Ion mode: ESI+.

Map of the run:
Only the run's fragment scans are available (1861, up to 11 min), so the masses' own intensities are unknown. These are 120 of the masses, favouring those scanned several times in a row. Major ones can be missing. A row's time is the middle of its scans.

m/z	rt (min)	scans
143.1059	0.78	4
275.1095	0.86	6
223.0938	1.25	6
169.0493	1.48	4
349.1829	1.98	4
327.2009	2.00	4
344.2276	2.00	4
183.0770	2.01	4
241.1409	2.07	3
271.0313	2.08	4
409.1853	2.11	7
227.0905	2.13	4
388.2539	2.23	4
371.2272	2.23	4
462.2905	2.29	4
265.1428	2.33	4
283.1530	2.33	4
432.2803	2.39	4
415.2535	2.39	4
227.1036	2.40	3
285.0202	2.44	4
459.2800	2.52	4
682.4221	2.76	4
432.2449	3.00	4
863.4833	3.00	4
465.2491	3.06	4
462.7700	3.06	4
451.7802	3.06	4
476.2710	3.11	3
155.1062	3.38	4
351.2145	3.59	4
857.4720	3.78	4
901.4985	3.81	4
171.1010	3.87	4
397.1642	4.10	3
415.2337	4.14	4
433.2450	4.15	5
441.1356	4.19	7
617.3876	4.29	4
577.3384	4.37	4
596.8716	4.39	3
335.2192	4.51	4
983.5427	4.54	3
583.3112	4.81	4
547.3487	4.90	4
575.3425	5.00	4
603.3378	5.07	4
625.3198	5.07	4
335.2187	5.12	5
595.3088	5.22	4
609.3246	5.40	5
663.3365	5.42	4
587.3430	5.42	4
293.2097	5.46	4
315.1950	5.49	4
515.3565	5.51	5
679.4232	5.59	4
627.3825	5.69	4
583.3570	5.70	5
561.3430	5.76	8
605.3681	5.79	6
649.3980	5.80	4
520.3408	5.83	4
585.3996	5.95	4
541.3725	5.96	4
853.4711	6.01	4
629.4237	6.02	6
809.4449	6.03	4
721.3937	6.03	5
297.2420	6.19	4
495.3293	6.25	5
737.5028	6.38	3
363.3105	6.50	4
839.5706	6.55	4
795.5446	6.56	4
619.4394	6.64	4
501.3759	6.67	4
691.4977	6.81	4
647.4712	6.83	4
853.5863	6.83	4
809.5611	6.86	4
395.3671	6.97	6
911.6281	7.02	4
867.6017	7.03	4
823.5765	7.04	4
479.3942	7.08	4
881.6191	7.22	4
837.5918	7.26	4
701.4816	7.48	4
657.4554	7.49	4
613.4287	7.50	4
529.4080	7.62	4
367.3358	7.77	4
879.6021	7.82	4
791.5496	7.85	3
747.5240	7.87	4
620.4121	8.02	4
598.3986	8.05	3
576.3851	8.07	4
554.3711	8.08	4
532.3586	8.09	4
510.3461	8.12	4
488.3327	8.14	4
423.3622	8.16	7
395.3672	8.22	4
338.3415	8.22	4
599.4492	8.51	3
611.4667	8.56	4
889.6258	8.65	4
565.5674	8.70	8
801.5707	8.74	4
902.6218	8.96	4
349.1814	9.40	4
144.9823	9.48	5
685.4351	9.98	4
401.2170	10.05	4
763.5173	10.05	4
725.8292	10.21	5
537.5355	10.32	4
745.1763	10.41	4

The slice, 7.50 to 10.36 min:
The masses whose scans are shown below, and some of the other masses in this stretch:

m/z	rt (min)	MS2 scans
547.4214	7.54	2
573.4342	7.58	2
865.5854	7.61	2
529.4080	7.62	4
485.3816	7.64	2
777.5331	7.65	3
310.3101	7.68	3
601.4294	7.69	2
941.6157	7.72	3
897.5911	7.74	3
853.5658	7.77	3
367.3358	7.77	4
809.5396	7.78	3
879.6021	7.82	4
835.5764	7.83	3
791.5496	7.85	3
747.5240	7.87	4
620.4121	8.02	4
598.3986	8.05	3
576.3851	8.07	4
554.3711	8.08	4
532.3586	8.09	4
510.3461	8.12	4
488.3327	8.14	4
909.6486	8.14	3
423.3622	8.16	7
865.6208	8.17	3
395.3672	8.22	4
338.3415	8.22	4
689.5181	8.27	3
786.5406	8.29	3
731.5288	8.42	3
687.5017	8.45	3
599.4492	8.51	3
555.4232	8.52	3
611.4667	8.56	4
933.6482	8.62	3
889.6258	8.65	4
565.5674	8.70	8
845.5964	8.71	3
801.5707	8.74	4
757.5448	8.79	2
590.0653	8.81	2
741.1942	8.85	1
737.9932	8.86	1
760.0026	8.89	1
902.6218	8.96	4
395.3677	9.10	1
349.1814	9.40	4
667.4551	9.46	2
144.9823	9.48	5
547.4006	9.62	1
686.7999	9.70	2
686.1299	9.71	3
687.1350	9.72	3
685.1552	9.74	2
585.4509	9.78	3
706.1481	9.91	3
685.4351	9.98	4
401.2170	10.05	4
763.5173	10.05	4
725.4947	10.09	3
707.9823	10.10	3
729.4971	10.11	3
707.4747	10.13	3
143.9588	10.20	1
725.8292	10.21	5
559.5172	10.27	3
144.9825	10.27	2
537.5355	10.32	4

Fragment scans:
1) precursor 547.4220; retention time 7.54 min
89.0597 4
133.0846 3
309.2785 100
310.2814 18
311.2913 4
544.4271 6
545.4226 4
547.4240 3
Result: Tentatively CCCCCCCCC=CCCCCCCCC(=O)OCCOCCOCCOCCOCCOCCO or a related isomer (C30H58O8, [M+H]+). Likely class: Fatty Acyls.

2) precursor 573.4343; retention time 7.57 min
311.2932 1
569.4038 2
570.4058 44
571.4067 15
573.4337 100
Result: Best ion formula, uncertain: C32H61O8+. This scan alone may not settle the call.

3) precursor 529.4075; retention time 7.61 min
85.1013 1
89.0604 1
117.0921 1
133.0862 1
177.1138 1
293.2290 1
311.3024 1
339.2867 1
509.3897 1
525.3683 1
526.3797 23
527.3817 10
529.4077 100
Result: Best ion formula, uncertain: C28H58NaO7+. This ion alone may not settle the call.

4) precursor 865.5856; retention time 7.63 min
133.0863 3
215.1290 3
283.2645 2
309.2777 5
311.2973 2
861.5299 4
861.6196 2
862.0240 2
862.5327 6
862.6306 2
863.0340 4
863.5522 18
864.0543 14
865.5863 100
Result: Fragments with one fitting formula: 133.0863 C6H13O3+. No formula scored well. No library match.

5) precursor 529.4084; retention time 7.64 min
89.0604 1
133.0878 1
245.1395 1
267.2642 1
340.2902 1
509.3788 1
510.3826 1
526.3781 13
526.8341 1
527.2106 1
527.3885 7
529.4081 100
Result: Best ion formula, uncertain: C28H58NaO7+. This ion alone may not settle the call.

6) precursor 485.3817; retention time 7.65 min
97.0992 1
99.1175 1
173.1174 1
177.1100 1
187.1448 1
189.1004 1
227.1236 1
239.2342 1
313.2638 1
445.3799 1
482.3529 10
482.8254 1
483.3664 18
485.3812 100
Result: Best ion formula, uncertain: C26H54NaO6+. This scan alone may not settle the call.

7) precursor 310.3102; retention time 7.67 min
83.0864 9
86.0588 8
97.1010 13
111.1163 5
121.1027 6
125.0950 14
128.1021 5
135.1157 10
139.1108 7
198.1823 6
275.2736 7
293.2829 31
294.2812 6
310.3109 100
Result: Neutral losses: NH3 to 293.2829, H2O + NH3 to 275.2736. Assigned ions: 293.2829 C20H37O+, 125.0950 C8H13O+, 97.1010 C7H13+. A weak lead: FA 20:1 amide, C20H39NO, [M+H]+.

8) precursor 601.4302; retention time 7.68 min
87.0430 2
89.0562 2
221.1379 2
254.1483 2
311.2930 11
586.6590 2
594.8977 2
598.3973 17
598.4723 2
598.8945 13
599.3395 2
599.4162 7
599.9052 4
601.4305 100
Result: No formula scored well. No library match.

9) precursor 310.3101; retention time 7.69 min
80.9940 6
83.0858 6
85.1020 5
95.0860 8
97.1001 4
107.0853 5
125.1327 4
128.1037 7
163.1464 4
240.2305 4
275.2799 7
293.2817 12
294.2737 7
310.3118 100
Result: Fragments with one fitting formula: 125.1327 C9H17+, 107.0853 C8H11+, 95.0860 C7H11+, 83.0858 C6H11+. No formula scored well. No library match.

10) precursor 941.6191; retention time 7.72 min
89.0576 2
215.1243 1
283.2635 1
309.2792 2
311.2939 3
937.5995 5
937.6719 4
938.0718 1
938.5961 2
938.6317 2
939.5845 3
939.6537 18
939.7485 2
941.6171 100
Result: Best ion formula, uncertain: C46H94KO16+. This ion alone may not settle the call.

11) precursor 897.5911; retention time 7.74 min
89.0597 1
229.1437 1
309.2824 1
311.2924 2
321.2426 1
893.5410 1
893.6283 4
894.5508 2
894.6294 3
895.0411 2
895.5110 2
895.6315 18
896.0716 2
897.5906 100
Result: Fragments with one fitting formula: 89.0597 C4H9O2+. No formula scored well. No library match.

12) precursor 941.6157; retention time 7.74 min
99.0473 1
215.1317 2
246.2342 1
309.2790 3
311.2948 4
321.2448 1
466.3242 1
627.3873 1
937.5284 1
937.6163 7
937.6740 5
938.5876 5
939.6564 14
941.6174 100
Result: Best ion formula, uncertain: C46H94KO16+. This ion alone may not settle the call.

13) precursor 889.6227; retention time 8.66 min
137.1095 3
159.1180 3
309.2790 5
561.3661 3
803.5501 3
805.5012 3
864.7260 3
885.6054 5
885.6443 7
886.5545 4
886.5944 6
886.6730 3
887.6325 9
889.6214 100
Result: Best ion formula, uncertain: C46H90NaO14+. This scan alone may not settle the call.

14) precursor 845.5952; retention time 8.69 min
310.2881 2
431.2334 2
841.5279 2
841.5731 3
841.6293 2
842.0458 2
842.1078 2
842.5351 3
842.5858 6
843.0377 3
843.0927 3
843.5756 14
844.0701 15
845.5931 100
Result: Best ion formula, uncertain: C44H86NaO13+. This scan alone may not settle the call.

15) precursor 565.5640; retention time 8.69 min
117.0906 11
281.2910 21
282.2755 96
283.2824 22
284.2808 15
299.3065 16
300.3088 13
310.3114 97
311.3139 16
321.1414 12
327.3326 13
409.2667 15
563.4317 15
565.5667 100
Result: Best ion formula, uncertain: C36H73N2O2+. This scan alone may not settle the call. Much of the strong signal is not assigned to this ion.

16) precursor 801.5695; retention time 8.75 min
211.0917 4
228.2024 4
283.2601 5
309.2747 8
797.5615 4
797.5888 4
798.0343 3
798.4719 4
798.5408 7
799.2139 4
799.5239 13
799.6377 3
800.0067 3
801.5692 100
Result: Best ion formula, uncertain: C42H82NaO12+. This scan alone may not settle the call.

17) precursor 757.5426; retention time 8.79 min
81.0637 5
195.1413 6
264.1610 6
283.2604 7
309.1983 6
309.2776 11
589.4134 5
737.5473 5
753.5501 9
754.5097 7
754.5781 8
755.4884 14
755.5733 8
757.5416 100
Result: Best ion formula, uncertain: C40H78NaO11+. This ion alone may not settle the call.

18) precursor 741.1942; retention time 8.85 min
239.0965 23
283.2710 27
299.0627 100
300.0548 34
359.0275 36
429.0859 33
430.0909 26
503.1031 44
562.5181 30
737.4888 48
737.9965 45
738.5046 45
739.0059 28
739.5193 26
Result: Likely siloxane background ion. This scan alone may not settle the call.

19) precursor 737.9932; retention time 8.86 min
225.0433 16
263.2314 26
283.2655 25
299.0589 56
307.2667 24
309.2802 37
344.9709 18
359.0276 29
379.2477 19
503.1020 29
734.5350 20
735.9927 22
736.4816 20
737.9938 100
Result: No formula scored well. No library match.

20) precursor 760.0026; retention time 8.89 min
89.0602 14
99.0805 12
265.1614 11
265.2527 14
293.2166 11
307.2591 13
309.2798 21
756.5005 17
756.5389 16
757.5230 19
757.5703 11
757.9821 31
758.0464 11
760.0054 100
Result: Fragments with one fitting formula: 99.0805 C6H11O+, 89.0602 C4H9O2+. Often a marker: 89.0602 (polyethylene glycol unit); isomers are possible. No formula scored well. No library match.

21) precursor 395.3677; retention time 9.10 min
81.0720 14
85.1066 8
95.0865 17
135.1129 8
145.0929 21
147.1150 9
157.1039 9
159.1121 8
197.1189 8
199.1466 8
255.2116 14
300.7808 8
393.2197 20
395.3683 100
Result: Composition C29H47+; not identified further. This scan alone may not settle the call.

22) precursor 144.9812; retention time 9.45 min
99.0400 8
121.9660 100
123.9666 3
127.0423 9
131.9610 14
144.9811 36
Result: Likely inorganic or metal-containing ion.

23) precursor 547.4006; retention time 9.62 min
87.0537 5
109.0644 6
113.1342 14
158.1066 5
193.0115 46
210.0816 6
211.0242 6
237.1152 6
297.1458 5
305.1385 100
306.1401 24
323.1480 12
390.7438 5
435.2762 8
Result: Composition C33H55O6+; not identified further. This scan alone may not settle the call.
Possible structures for C33H54O6 [M+H]+ (probability): Tris(2-ethylhexyl)trimellitate, CCCCC(CC)COC(=O)c1ccc(C(=O)OCC(CC)CCCC)c(C(=O)OCC(CC)CCCC)c1 (17%); trioctyl benzene-1,2,4-tricarboxylate, CCCCCCCCOC(=O)c1ccc(C(=O)OCCCCCCCC)c(C(=O)OCCCCCCCC)c1 (10%); not listed (73%)

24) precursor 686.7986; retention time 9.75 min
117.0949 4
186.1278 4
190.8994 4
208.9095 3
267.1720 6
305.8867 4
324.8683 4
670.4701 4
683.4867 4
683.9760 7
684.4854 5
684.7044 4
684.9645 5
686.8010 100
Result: Likely inorganic or metal-containing ion.

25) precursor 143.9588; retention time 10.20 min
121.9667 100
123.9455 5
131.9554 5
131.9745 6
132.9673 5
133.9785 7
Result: Likely inorganic or metal-containing ion. This scan alone may not settle the call.

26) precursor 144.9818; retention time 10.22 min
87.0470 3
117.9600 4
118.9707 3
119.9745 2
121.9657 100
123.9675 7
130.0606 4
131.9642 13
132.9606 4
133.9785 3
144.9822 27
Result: Likely inorganic or metal-containing ion.

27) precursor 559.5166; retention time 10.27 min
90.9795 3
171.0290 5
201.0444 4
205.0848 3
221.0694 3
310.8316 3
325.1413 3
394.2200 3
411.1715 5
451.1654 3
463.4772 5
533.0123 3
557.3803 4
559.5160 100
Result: Best ion formula, uncertain: C34H68N2NaO2+. This ion alone may not settle the call.

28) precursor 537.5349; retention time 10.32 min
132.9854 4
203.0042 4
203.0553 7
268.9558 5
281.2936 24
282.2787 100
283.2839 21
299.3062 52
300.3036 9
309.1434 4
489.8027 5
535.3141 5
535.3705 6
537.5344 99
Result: Likely formula C34H68N2O2 ([M+H]+, ion C34H69N2O2+). This scan alone may not settle the call.
Possible structures for C34H68N2O2 [M+H]+ (probability): N-[2-(hexadecanoylamino)ethyl]hexadecanamide, CCCCCCCCCCCCCCCC(=O)NCCNC(=O)CCCCCCCCCCCCCCC (31%); 2-hexyl-N-[2-(2-hexyldecanoylamino)ethyl]decanamide, CCCCCCCCC(CCCCCC)C(=O)NCCNC(=O)C(CCCCCC)CCCCCCCC (4%); not listed (65%)

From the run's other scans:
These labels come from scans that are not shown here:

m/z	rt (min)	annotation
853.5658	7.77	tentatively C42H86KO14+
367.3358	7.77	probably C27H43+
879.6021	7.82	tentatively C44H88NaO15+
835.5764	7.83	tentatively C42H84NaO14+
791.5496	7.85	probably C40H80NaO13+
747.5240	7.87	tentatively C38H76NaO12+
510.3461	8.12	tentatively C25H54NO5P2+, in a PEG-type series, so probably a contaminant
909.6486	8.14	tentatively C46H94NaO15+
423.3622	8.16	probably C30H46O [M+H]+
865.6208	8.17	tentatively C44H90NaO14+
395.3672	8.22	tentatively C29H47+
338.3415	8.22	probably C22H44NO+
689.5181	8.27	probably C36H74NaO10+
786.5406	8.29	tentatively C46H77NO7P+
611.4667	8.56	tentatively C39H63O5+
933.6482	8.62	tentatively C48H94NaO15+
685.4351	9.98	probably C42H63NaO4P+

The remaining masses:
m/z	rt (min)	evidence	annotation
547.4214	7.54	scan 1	tentatively CCCCCCCCC=CCCCCCCCC(=O)OCCOCCOCCOCCOCCOCCO or an isomer, C30H58O8 [M+H]+, usually a lab contaminant
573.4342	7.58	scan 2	tentatively C32H61O8+
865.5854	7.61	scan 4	unlabelled
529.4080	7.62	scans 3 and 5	tentatively C28H58NaO7+
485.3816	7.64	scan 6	tentatively C26H54NaO6+
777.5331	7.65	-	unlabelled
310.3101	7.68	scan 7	tentatively FA 20:1 amide, C20H39NO [M+H]+
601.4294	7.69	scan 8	unlabelled
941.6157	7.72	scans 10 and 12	tentatively C46H94KO16+
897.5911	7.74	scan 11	unlabelled
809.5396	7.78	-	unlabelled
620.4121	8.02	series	likely a PEG-type polymer or detergent, in a series with steps of C2H4O
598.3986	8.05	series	likely a PEG-type polymer or detergent, in a series with steps of C2H4O
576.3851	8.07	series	likely a PEG-type polymer or detergent, in a series with steps of C2H4O
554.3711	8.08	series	likely a PEG-type polymer or detergent, in a series with steps of C2H4O
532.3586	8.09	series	likely a PEG-type polymer or detergent, in a series with steps of C2H4O
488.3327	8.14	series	likely a PEG-type polymer or detergent, in a series with steps of C2H4O
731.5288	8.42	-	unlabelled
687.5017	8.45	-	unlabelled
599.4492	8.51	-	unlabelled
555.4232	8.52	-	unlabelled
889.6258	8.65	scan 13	tentatively C46H90NaO14+
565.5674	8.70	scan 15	tentatively C36H73N2O2+ (the spectrum may be mixed)
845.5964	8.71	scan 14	tentatively C44H86NaO13+
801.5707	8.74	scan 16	tentatively C42H82NaO12+
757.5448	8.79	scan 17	tentatively C40H78NaO11+
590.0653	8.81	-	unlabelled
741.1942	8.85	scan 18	probably a siloxane background ion
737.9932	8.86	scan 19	unlabelled
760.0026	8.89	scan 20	unlabelled
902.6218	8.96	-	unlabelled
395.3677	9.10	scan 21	probably C29H47+
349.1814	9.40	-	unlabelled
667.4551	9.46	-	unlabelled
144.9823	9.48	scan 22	probably an inorganic or metal-containing ion
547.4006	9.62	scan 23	probably C33H55O6+
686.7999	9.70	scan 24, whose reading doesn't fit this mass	unlabelled
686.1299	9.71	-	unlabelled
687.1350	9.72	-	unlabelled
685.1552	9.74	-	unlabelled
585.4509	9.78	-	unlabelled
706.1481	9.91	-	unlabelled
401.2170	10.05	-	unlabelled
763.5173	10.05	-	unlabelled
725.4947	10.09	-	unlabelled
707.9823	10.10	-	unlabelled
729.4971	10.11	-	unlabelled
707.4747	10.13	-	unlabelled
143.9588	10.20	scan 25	probably an inorganic or metal-containing ion
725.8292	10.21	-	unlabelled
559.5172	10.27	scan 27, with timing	probably [M+Na]+ of the molecule that gives 537.5355 (C34H68N2O2)
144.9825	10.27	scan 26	probably an inorganic or metal-containing ion
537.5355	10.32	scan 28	probably C34H68N2O2 [M+H]+

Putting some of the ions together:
- At 10.32 min, 2 masses probably come from one molecule, C34H68N2O2: 537.5355 [M+H]+ and 559.5172 [M+Na]+.